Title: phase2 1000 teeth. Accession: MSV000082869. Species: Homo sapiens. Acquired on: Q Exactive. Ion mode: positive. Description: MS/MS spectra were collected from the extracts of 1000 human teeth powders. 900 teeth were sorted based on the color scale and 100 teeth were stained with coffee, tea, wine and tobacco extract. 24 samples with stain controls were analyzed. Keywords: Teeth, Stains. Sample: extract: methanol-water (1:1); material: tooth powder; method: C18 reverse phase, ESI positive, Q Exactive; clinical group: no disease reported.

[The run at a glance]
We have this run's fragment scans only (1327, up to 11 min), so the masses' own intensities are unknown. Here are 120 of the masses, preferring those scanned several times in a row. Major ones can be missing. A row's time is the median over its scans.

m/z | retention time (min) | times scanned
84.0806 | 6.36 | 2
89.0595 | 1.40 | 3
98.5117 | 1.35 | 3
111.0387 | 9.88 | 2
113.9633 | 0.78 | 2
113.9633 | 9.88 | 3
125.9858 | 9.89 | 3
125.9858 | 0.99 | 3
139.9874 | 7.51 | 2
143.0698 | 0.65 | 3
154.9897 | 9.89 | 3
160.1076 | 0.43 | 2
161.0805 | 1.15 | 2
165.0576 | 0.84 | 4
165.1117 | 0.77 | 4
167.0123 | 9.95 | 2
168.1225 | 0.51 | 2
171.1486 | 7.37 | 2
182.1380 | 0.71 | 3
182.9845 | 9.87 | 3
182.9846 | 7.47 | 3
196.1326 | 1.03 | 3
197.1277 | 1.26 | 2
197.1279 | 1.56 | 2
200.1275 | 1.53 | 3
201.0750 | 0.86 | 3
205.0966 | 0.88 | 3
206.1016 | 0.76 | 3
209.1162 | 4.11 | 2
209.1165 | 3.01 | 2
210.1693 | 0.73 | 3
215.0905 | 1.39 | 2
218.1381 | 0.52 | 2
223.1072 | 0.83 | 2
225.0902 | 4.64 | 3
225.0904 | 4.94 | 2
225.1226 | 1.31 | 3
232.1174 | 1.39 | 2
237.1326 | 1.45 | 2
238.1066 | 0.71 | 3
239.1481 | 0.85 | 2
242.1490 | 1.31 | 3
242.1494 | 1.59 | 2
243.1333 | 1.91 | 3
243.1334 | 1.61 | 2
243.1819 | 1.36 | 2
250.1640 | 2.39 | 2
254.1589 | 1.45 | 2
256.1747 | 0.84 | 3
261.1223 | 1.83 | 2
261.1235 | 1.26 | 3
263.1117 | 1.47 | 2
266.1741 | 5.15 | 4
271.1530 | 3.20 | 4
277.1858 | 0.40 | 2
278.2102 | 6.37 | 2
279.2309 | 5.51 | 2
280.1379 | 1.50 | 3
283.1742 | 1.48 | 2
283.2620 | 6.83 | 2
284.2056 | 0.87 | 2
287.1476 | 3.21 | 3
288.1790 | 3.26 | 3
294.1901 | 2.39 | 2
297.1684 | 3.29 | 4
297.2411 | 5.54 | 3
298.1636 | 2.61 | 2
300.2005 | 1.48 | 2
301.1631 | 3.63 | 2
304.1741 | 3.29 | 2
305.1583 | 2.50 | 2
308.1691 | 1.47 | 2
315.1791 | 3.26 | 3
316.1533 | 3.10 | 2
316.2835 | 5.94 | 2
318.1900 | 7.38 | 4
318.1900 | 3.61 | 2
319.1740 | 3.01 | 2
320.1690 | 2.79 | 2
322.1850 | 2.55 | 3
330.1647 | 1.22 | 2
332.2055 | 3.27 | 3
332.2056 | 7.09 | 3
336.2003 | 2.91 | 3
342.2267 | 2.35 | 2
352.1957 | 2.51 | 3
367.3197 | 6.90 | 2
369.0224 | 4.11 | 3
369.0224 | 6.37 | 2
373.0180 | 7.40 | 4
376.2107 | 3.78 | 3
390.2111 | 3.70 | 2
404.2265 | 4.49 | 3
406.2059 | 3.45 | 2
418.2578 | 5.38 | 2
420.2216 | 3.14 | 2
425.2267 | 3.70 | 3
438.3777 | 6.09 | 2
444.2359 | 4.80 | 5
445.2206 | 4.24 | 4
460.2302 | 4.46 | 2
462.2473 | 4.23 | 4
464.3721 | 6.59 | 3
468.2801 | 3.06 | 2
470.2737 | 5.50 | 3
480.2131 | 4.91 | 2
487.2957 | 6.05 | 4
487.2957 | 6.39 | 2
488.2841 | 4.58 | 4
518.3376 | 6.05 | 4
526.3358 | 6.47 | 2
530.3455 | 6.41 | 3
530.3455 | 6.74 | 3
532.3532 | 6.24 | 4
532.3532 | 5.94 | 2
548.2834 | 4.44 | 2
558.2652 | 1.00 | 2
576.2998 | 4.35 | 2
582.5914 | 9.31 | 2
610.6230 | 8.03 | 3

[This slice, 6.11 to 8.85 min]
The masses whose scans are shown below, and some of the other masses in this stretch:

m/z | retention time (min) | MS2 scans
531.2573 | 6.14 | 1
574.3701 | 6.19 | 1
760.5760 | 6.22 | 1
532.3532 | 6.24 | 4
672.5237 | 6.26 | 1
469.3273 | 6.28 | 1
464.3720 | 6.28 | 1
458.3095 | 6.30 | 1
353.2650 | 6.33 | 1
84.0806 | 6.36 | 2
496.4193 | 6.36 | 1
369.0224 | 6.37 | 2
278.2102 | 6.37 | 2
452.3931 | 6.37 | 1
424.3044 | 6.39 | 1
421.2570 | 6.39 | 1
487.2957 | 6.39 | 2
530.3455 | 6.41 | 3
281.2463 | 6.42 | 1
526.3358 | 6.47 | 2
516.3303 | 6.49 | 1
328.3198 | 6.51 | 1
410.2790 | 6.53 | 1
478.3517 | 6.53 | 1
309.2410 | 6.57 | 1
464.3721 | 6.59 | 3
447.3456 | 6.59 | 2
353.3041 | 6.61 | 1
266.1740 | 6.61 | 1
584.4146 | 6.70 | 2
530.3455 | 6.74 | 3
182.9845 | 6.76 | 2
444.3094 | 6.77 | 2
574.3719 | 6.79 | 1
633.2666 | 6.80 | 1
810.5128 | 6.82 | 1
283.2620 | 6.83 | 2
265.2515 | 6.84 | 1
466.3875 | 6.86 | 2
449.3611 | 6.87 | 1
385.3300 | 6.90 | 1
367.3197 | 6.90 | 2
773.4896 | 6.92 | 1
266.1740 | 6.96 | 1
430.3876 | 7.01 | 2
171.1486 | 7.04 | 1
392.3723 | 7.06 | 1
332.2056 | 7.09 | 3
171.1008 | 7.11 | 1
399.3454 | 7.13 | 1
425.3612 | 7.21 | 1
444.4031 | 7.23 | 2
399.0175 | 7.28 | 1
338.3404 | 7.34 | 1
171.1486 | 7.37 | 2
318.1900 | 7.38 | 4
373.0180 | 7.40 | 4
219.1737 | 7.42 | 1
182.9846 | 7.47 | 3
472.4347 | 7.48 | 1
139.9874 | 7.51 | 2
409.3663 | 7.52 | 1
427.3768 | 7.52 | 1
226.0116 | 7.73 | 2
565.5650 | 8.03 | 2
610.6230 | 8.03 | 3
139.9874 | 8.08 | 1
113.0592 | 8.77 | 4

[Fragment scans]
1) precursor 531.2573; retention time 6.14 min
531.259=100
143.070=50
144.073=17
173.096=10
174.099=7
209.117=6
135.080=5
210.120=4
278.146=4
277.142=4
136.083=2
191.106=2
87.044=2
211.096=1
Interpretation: The ion is C29H39O9+. Estimated probability 0.92.
Peak assignments:
m/z 531.259 precursor
m/z 277.142 C16H21O4+
m/z 209.117 C12H17O3+
m/z 173.096 C12H13O+
m/z 143.070 C7H11O3+
m/z 135.080 C9H11O+

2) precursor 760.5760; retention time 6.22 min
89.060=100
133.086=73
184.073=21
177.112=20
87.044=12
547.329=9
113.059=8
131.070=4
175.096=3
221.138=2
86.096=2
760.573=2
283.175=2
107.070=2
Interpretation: [M+NH4]+ of C38H78O13; a weak lead is CCCCCCCCCCCCCCOCCOCCOCCOCCOCCOCCOCCOCCOCCOCCOCCOCCO or something close to it. Estimated probability 0.65.
Peak assignments:
m/z 760.573 precursor
m/z 547.329 C24H51O13+
m/z 177.112 C8H17O4+
m/z 133.086 C6H13O3+
m/z 113.059 C6H9O2+
m/z 89.060 C4H9O2+
m/z 87.044 C4H7O2+

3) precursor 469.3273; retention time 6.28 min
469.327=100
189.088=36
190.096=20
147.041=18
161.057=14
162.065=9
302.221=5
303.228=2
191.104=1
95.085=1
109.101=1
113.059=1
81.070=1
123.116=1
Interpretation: Candidate ion formulas, none certain: C28H46NaO4+ 0.18.

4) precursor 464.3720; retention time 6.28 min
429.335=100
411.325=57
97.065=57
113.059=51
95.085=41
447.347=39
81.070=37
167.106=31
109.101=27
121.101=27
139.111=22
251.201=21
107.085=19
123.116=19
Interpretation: The ion is C28H50NO4+. Estimated probability 1.00.
Peak assignments:
m/z 447.347 C28H47O4+ (NH3 lost)
m/z 429.335 C28H45O3+ (H2O + NH3 lost)
m/z 411.325 C28H43O2+ (2 H2O + NH3 lost)
m/z 251.201 C16H27O2+
m/z 167.106 C10H15O2+
m/z 139.111 C9H15O+
m/z 123.116 C9H15+
m/z 121.101 C9H13+
m/z 113.059 C6H9O2+
m/z 109.101 C8H13+
m/z 107.085 C8H11+
m/z 97.065 C6H9O+
m/z 95.085 C7H11+
m/z 81.070 C6H9+

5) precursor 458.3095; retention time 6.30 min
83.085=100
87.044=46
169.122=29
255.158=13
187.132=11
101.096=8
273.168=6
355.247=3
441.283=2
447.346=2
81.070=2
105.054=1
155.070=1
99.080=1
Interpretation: Ion C24H44NO7+, likely [M+NH4]+ of C24H40O7; structure open. Estimated probability 0.75.
Peak assignments:
m/z 273.168 C14H25O5+
m/z 255.158 C14H23O4+
m/z 187.132 C10H19O3+
m/z 169.122 C10H17O2+
m/z 101.096 C6H13O+
m/z 87.044 C4H7O2+
m/z 83.085 C6H11+

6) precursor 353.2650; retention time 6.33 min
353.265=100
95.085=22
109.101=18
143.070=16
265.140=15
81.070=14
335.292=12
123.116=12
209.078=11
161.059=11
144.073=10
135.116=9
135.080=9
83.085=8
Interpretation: The ion is C19H38NaO4+. Estimated probability 0.94.
Peak assignments:
m/z 353.265 precursor
m/z 143.070 C7H11O3+
m/z 135.116 C10H15+
m/z 135.080 C9H11O+
m/z 123.116 C9H15+
m/z 109.101 C8H13+
m/z 95.085 C7H11+
m/z 83.085 C6H11+
m/z 81.070 C6H9+

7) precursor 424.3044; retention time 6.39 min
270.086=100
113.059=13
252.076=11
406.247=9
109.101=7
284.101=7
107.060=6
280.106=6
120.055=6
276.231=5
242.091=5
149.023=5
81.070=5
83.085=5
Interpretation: Best ion formula, uncertain: C24H42NO5+. Some main peaks are unassigned, so the spectrum may be mixed.

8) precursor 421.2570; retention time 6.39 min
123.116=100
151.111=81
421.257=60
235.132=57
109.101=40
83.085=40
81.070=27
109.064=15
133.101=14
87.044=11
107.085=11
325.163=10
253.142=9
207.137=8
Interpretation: The ion is C24H37O6+. Estimated probability 0.96.
Peak assignments:
m/z 421.257 precursor
m/z 325.163 C17H25O6+ (C7H12 lost)
m/z 253.142 C14H21O4+
m/z 235.132 C14H19O3+
m/z 207.137 C13H19O2+
m/z 151.111 C10H15O+
m/z 133.101 C10H13+
m/z 123.116 C9H15+
m/z 109.101 C8H13+
m/z 109.064 C7H9O+
m/z 107.085 C8H11+
m/z 87.044 C4H7O2+
m/z 83.085 C6H11+
m/z 81.070 C6H9+

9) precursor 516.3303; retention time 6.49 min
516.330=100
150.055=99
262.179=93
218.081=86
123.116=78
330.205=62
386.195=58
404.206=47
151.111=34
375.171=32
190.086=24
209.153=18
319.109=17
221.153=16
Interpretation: Best ion formula, uncertain: C30H46NO6+. Estimated probability 0.61.
Peak assignments:
m/z 516.330 precursor
m/z 404.206 C22H30NO6+
m/z 386.195 C22H28NO5+
m/z 330.205 C20H28NO3+
m/z 262.179 C16H24NO2+
m/z 221.153 C14H21O2+
m/z 218.081 C12H12NO3+
m/z 209.153 C13H21O2+
m/z 190.086 C11H12NO2+
m/z 151.111 C10H15O+
m/z 150.055 C8H8NO2+
m/z 123.116 C9H15+

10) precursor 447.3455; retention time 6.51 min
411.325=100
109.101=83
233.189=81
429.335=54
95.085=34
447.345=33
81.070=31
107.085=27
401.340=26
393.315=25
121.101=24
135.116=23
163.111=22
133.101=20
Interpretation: The ion is C28H47O4+. Estimated probability 1.00.
Peak assignments:
m/z 447.345 precursor
m/z 429.335 C28H45O3+ (H2O lost)
m/z 411.325 C28H43O2+ (2 H2O lost)
m/z 401.340 C27H45O2+ (CH2O2 lost)
m/z 393.315 C28H41O+ (3 H2O lost)
m/z 233.189 C16H25O+
m/z 163.111 C11H15O+
m/z 135.116 C10H15+
m/z 133.101 C10H13+
m/z 121.101 C9H13+
m/z 109.101 C8H13+
m/z 107.085 C8H11+
m/z 95.085 C7H11+
m/z 81.070 C6H9+

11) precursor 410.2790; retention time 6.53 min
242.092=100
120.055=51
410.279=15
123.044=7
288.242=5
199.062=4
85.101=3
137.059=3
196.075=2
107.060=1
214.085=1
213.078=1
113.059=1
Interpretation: Ion C25H36N3O2+, likely [M+H]+ of C25H35N3O2; structure open. Estimated probability 0.98. Likely class: Azoles.
Peak assignments:
m/z 410.279 precursor
m/z 288.242 C18H30N3+
m/z 242.092 C13H12N3O2+
m/z 123.044 C7H7O2+
m/z 120.055 C6H6N3+

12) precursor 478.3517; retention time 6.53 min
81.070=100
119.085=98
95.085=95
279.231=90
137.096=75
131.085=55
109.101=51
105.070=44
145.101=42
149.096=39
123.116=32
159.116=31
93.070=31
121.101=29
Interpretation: The ion is C28H48NO5+. Estimated probability 0.99.
Peak assignments:
m/z 279.231 C18H31O2+
m/z 159.116 C12H15+
m/z 149.096 C10H13O+
m/z 145.101 C11H13+
m/z 137.096 C9H13O+
m/z 131.085 C10H11+
m/z 123.116 C9H15+
m/z 121.101 C9H13+
m/z 119.085 C9H11+
m/z 109.101 C8H13+
m/z 105.070 C8H9+
m/z 95.085 C7H11+
m/z 93.070 C7H9+
m/z 81.070 C6H9+

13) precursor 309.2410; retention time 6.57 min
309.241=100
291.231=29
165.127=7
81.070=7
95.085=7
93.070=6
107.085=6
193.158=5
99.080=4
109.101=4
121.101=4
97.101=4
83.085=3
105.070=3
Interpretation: Ion C19H33O3+, likely [M+H]+ of C19H32O3; structure open. Estimated probability 0.76.
Peak assignments:
m/z 309.241 precursor
m/z 291.231 C19H31O2+ (H2O lost)
m/z 193.158 C13H21O+
m/z 165.127 C11H17O+
m/z 121.101 C9H13+
m/z 109.101 C8H13+
m/z 107.085 C8H11+
m/z 105.070 C8H9+
m/z 99.080 C6H11O+
m/z 97.101 C7H13+
m/z 95.085 C7H11+
m/z 93.070 C7H9+
m/z 83.085 C6H11+
m/z 81.070 C6H9+

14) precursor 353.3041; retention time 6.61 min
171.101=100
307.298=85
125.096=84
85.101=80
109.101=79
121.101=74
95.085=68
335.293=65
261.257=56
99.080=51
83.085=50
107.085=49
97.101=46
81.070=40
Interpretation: The ion is C22H41O3+. Estimated probability 0.99.
Peak assignments:
m/z 335.293 C22H39O2+ (H2O lost)
m/z 307.298 C21H39O+ (CH2O2 lost)
m/z 261.257 C19H33+ (C3H8O3 lost)
m/z 171.101 C9H15O3+
m/z 125.096 C8H13O+
m/z 121.101 C9H13+
m/z 109.101 C8H13+
m/z 107.085 C8H11+
m/z 99.080 C6H11O+
m/z 97.101 C7H13+
m/z 95.085 C7H11+
m/z 85.101 C6H13+
m/z 83.085 C6H11+
m/z 81.070 C6H9+

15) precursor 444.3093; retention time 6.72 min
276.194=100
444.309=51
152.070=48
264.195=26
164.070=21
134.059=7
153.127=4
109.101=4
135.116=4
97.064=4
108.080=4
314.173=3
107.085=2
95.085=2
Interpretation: The ion is C27H42NO4+. Estimated probability 0.97.
Peak assignments:
m/z 444.309 precursor
m/z 276.194 C17H26NO2+
m/z 264.195 C16H26NO2+
m/z 164.070 C9H10NO2+
m/z 152.070 C8H10NO2+
m/z 134.059 C8H8NO+

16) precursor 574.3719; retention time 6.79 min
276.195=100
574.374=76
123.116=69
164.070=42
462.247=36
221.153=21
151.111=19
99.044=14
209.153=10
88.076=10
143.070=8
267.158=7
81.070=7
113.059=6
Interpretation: Ion C33H52NO7+, likely [M+H]+ of C33H51NO7; structure open. Estimated probability 0.72.
Peak assignments:
m/z 574.374 precursor
m/z 462.247 C25H36NO7+
m/z 276.195 C17H26NO2+
m/z 267.158 C15H23O4+
m/z 221.153 C14H21O2+
m/z 209.153 C13H21O2+
m/z 164.070 C9H10NO2+
m/z 151.111 C10H15O+
m/z 143.070 C7H11O3+
m/z 123.116 C9H15+
m/z 113.059 C6H9O2+
m/z 99.044 C5H7O2+
m/z 88.076 C4H10NO+
m/z 81.070 C6H9+

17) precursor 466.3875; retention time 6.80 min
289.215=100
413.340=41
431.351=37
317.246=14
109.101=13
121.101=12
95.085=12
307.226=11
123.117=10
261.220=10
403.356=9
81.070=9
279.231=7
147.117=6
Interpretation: Ion C28H52NO4+, likely [M+NH4]+ of C28H48O4; structure open. Estimated probability 0.96.
Peak assignments:
m/z 431.351 C28H47O3+ (H2O + NH3 lost)
m/z 413.340 C28H45O2+ (2 H2O + NH3 lost)
m/z 403.356 C27H47O2+ (CH5NO2 lost)
m/z 307.226 C19H31O3+
m/z 279.231 C18H31O2+
m/z 261.220 C18H29O+
m/z 147.117 C11H15+
m/z 123.117 C9H15+
m/z 121.101 C9H13+
m/z 109.101 C8H13+
m/z 95.085 C7H11+
m/z 81.070 C6H9+

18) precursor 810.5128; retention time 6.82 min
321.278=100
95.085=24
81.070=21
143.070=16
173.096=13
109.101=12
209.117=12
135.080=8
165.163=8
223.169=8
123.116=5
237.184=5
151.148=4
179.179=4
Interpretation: Fragments with one fitting formula: 165.163 C12H21+, 143.070 C7H11O3+, 135.080 C9H11O+, 123.116 C9H15+, 109.101 C8H13+, 95.085 C7H11+, 81.070 C6H9+.

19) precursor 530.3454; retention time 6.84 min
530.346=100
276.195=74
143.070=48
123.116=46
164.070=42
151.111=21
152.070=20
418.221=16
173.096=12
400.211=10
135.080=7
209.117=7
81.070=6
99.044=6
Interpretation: The ion is C31H48NO6+. Estimated probability 0.94.
Peak assignments:
m/z 530.346 precursor
m/z 418.221 C23H32NO6+
m/z 400.211 C23H30NO5+
m/z 276.195 C17H26NO2+
m/z 209.117 C12H17O3+
m/z 173.096 C12H13O+
m/z 164.070 C9H10NO2+
m/z 152.070 C8H10NO2+
m/z 151.111 C10H15O+
m/z 143.070 C7H11O3+
m/z 135.080 C9H11O+
m/z 123.116 C9H15+
m/z 99.044 C5H7O2+
m/z 81.070 C6H9+

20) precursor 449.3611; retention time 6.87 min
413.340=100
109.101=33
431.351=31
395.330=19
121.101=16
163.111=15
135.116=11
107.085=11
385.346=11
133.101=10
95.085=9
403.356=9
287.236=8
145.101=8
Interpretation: Elutes with scan 17, and together they fit one molecule, C28H48O4, as [M+NH4]+ there and [M+H]+ here. So this ion is probably C28H49O4+.
Peak assignments:
m/z 431.351 C28H47O3+ (H2O lost)
m/z 413.340 C28H45O2+ (2 H2O lost)
m/z 403.356 C27H47O2+ (CH2O2 lost)
m/z 395.330 C28H43O+ (3 H2O lost)
m/z 385.346 C27H45O+ (CH2O2 + H2O lost)
m/z 287.236 C20H31O+
m/z 163.111 C11H15O+
m/z 145.101 C11H13+
m/z 135.116 C10H15+
m/z 133.101 C10H13+
m/z 121.101 C9H13+
m/z 109.101 C8H13+
m/z 107.085 C8H11+
m/z 95.085 C7H11+

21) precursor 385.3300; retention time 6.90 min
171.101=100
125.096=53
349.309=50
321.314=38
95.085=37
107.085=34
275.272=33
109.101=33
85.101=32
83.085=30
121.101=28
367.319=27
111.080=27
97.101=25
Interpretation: Ion C23H45O4+, likely [M+H]+ of C23H44O4; structure open. Estimated probability 0.83.
Peak assignments:
m/z 367.319 C23H43O3+ (H2O lost)
m/z 349.309 C23H41O2+ (2 H2O lost)
m/z 321.314 C22H41O+ (CH2O2 + H2O lost)
m/z 275.272 C20H35+
m/z 171.101 C9H15O3+
m/z 125.096 C8H13O+
m/z 121.101 C9H13+
m/z 111.080 C7H11O+
m/z 109.101 C8H13+
m/z 107.085 C8H11+
m/z 97.101 C7H13+
m/z 95.085 C7H11+
m/z 85.101 C6H13+
m/z 83.085 C6H11+

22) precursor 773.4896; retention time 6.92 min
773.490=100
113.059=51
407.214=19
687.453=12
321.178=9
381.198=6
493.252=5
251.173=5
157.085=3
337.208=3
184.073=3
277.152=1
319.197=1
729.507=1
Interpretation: Fragments with one fitting formula: 157.085 C8H13O3+, 113.059 C6H9O2+.

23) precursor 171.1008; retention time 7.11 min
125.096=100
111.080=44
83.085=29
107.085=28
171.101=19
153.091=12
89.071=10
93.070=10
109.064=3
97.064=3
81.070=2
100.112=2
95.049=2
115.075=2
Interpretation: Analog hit: 3-phenyllactic acid | O=C(O)C(O)Cc1ccccc1 | [M+H]+ | delta +4.0313 | +H4. That gives C9H14O3 ([M+H]+). Suggests four more hydrogens. The scaffold is a hypothesis.
Peak assignments:
m/z 171.101 precursor
m/z 153.091 C9H13O2+ (H2O lost)
m/z 125.096 C8H13O+ (CH2O2 lost)
m/z 111.080 C7H11O+ (C2H4O2 lost)
m/z 107.085 C8H11+ (CH2O2 + H2O lost)
m/z 93.070 C7H9+ (C2H6O3 lost)
m/z 83.085 C6H11+ (C3H4O3 lost)
m/z 81.070 C6H9+ (C3H6O3 lost)

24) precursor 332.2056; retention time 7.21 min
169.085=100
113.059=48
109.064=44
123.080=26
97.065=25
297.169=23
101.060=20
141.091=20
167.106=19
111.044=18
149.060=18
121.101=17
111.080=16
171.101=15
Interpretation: Ion C16H30NO6+, likely [M+NH4]+ of C16H26O6; structure open. Estimated probability 0.93.
Peak assignments:
m/z 297.169 C16H25O5+ (H2O + NH3 lost)
m/z 171.101 C9H15O3+
m/z 169.085 C9H13O3+
m/z 167.106 C10H15O2+
m/z 149.060 C9H9O2+
m/z 141.091 C8H13O2+
m/z 123.080 C8H11O+
m/z 121.101 C9H13+
m/z 113.059 C6H9O2+
m/z 111.080 C7H11O+
m/z 111.044 C6H7O2+
m/z 109.064 C7H9O+
m/z 101.060 C5H9O2+
m/z 97.065 C6H9O+

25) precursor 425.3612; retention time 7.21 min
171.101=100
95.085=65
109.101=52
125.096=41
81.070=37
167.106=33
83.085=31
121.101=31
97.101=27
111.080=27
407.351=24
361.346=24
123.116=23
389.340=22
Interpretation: The ion is C26H49O4+. Estimated probability 0.99.
Peak assignments:
m/z 407.351 C26H47O3+ (H2O lost)
m/z 389.340 C26H45O2+ (2 H2O lost)
m/z 361.346 C25H45O+ (CH2O2 + H2O lost)
m/z 171.101 C9H15O3+
m/z 167.106 C10H15O2+
m/z 125.096 C8H13O+
m/z 123.116 C9H15+
m/z 121.101 C9H13+
m/z 111.080 C7H11O+
m/z 109.101 C8H13+
m/z 97.101 C7H13+
m/z 95.085 C7H11+
m/z 83.085 C6H11+
m/z 81.070 C6H9+

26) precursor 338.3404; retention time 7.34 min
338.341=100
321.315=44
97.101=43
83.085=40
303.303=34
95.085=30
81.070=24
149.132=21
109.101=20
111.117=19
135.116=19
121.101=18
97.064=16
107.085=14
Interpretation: Lipid FA 22:1 amide (C22H43NO, [M+H]+); chains and positions are not fixed. Estimated probability 0.94.
Peak assignments:
m/z 338.341 precursor
m/z 321.315 C22H41O+ (NH3 lost)
m/z 303.303 C22H39+ (H2O + NH3 lost)
m/z 149.132 C11H17+
m/z 135.116 C10H15+
m/z 121.101 C9H13+
m/z 111.117 C8H15+
m/z 109.101 C8H13+
m/z 107.085 C8H11+
m/z 97.101 C7H13+
m/z 97.064 C6H9O+
m/z 95.085 C7H11+
m/z 83.085 C6H11+
m/z 81.070 C6H9+

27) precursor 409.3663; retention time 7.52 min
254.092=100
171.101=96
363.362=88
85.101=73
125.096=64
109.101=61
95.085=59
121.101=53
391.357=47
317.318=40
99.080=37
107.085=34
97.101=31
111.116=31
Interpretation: The ion is C26H49O3+. Estimated probability 0.98.
Peak assignments:
m/z 391.357 C26H47O2+ (H2O lost)
m/z 363.362 C25H47O+ (CH2O2 lost)
m/z 171.101 C9H15O3+
m/z 125.096 C8H13O+
m/z 121.101 C9H13+
m/z 111.116 C8H15+
m/z 109.101 C8H13+
m/z 107.085 C8H11+
m/z 99.080 C6H11O+
m/z 97.101 C7H13+
m/z 95.085 C7H11+
m/z 85.101 C6H13+

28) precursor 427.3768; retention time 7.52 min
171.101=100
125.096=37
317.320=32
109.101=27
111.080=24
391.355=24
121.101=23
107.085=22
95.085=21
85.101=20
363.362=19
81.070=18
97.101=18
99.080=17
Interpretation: Ion C26H51O4+, likely [M+H]+ of C26H50O4; structure open. Estimated probability 0.94.
Peak assignments:
m/z 391.355 C26H47O2+ (2 H2O lost)
m/z 363.362 C25H47O+ (CH2O2 + H2O lost)
m/z 317.320 C23H41+
m/z 171.101 C9H15O3+
m/z 125.096 C8H13O+
m/z 121.101 C9H13+
m/z 111.080 C7H11O+
m/z 109.101 C8H13+
m/z 107.085 C8H11+
m/z 99.080 C6H11O+
m/z 97.101 C7H13+
m/z 95.085 C7H11+
m/z 85.101 C6H13+
m/z 81.070 C6H9+

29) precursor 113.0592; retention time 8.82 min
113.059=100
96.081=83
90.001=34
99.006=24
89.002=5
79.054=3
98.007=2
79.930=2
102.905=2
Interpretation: Ion C6H9O2+, likely [M+H]+ of C6H8O2; structure open. Some main peaks are unassigned, so the spectrum may be mixed.

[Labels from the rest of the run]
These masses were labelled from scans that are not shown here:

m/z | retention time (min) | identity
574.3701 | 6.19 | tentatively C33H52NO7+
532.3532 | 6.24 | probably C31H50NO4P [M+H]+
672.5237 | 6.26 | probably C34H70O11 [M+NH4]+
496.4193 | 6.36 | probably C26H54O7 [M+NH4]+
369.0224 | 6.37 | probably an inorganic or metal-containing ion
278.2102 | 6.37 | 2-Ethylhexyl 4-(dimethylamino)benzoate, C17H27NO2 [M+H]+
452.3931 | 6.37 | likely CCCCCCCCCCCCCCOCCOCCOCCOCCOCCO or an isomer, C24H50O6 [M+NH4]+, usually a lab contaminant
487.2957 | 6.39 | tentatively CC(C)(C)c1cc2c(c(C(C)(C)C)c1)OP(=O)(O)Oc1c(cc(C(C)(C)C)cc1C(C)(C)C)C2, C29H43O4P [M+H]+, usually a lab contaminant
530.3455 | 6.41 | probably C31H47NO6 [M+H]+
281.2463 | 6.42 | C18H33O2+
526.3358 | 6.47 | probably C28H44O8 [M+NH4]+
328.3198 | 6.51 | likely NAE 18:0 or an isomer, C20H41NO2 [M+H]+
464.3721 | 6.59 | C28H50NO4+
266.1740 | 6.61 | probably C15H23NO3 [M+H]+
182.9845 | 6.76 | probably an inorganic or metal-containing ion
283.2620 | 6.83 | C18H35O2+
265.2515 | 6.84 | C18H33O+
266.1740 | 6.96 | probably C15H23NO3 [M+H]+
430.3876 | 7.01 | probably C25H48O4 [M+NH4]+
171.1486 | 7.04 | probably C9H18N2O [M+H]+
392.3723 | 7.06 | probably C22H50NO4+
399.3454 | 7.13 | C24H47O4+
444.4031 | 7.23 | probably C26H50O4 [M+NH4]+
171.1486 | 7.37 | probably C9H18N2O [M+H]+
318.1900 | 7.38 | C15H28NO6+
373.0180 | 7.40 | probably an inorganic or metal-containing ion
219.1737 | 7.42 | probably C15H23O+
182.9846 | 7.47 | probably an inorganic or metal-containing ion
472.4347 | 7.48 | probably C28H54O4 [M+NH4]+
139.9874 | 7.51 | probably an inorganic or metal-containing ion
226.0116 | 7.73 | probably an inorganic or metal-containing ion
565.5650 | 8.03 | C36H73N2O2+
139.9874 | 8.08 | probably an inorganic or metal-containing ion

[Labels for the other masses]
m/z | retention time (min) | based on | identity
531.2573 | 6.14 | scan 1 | C29H39O9+
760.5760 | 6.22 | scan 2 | tentatively CCCCCCCCCCCCCCOCCOCCOCCOCCOCCOCCOCCOCCOCCOCCOCCOCCO or an isomer, C38H78O13 [M+NH4]+, usually a lab contaminant
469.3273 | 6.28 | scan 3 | not assigned
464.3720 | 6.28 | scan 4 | C28H50NO4+
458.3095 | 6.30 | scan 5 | probably C24H40O7 [M+NH4]+
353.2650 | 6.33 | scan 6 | C19H38NaO4+
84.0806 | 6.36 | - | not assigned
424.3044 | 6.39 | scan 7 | tentatively C24H42NO5+ (the spectrum may be mixed)
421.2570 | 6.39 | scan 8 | C24H37O6+
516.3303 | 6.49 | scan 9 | tentatively C30H46NO6+
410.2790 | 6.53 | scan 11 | probably C25H35N3O2 [M+H]+
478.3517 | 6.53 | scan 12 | C28H48NO5+
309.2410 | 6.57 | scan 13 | probably C19H32O3 [M+H]+
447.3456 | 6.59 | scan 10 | C28H47O4+
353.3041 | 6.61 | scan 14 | C22H41O3+
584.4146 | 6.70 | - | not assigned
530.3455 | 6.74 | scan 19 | C31H48NO6+
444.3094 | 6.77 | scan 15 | C27H42NO4+
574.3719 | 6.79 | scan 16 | probably C33H51NO7 [M+H]+
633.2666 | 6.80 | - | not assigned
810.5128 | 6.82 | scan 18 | not assigned
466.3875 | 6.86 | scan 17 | probably C28H48O4 [M+NH4]+
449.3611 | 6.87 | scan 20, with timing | probably [M+H]+ of the molecule that gives 466.3875 (C28H48O4)
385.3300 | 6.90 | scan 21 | probably C23H44O4 [M+H]+
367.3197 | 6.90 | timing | probably [M+H-H2O]+ of the molecule that gives 385.3300 (C23H44O4)
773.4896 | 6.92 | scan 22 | not assigned
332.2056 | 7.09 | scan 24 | probably C16H26O6 [M+NH4]+
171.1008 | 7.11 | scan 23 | probably C9H14O3 [M+H]+
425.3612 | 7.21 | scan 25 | C26H49O4+
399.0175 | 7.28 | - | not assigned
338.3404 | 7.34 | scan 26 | FA 22:1 amide, C22H43NO [M+H]+, usually a lab contaminant
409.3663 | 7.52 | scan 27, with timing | probably [M+H-H2O]+ of the molecule that gives 427.3768 (C26H50O4)
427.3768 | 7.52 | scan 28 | probably C26H50O4 [M+H]+
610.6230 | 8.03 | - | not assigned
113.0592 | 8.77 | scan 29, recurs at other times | probably C6H8O2 [M+H]+ (the spectrum may be mixed) (perhaps background, or a peak's tail)

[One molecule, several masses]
- At 6.86 min, 2 masses probably come from one molecule, C28H48O4: 466.3875 [M+NH4]+ and 449.3611 [M+H]+.
- At 6.90 min, 2 masses probably come from one molecule, C23H44O4: 385.3300 [M+H]+ and 367.3197 [M+H-H2O]+.
- At 7.52 min, 2 masses probably come from one molecule, C26H50O4: 427.3768 [M+H]+ and 409.3663 [M+H-H2O]+.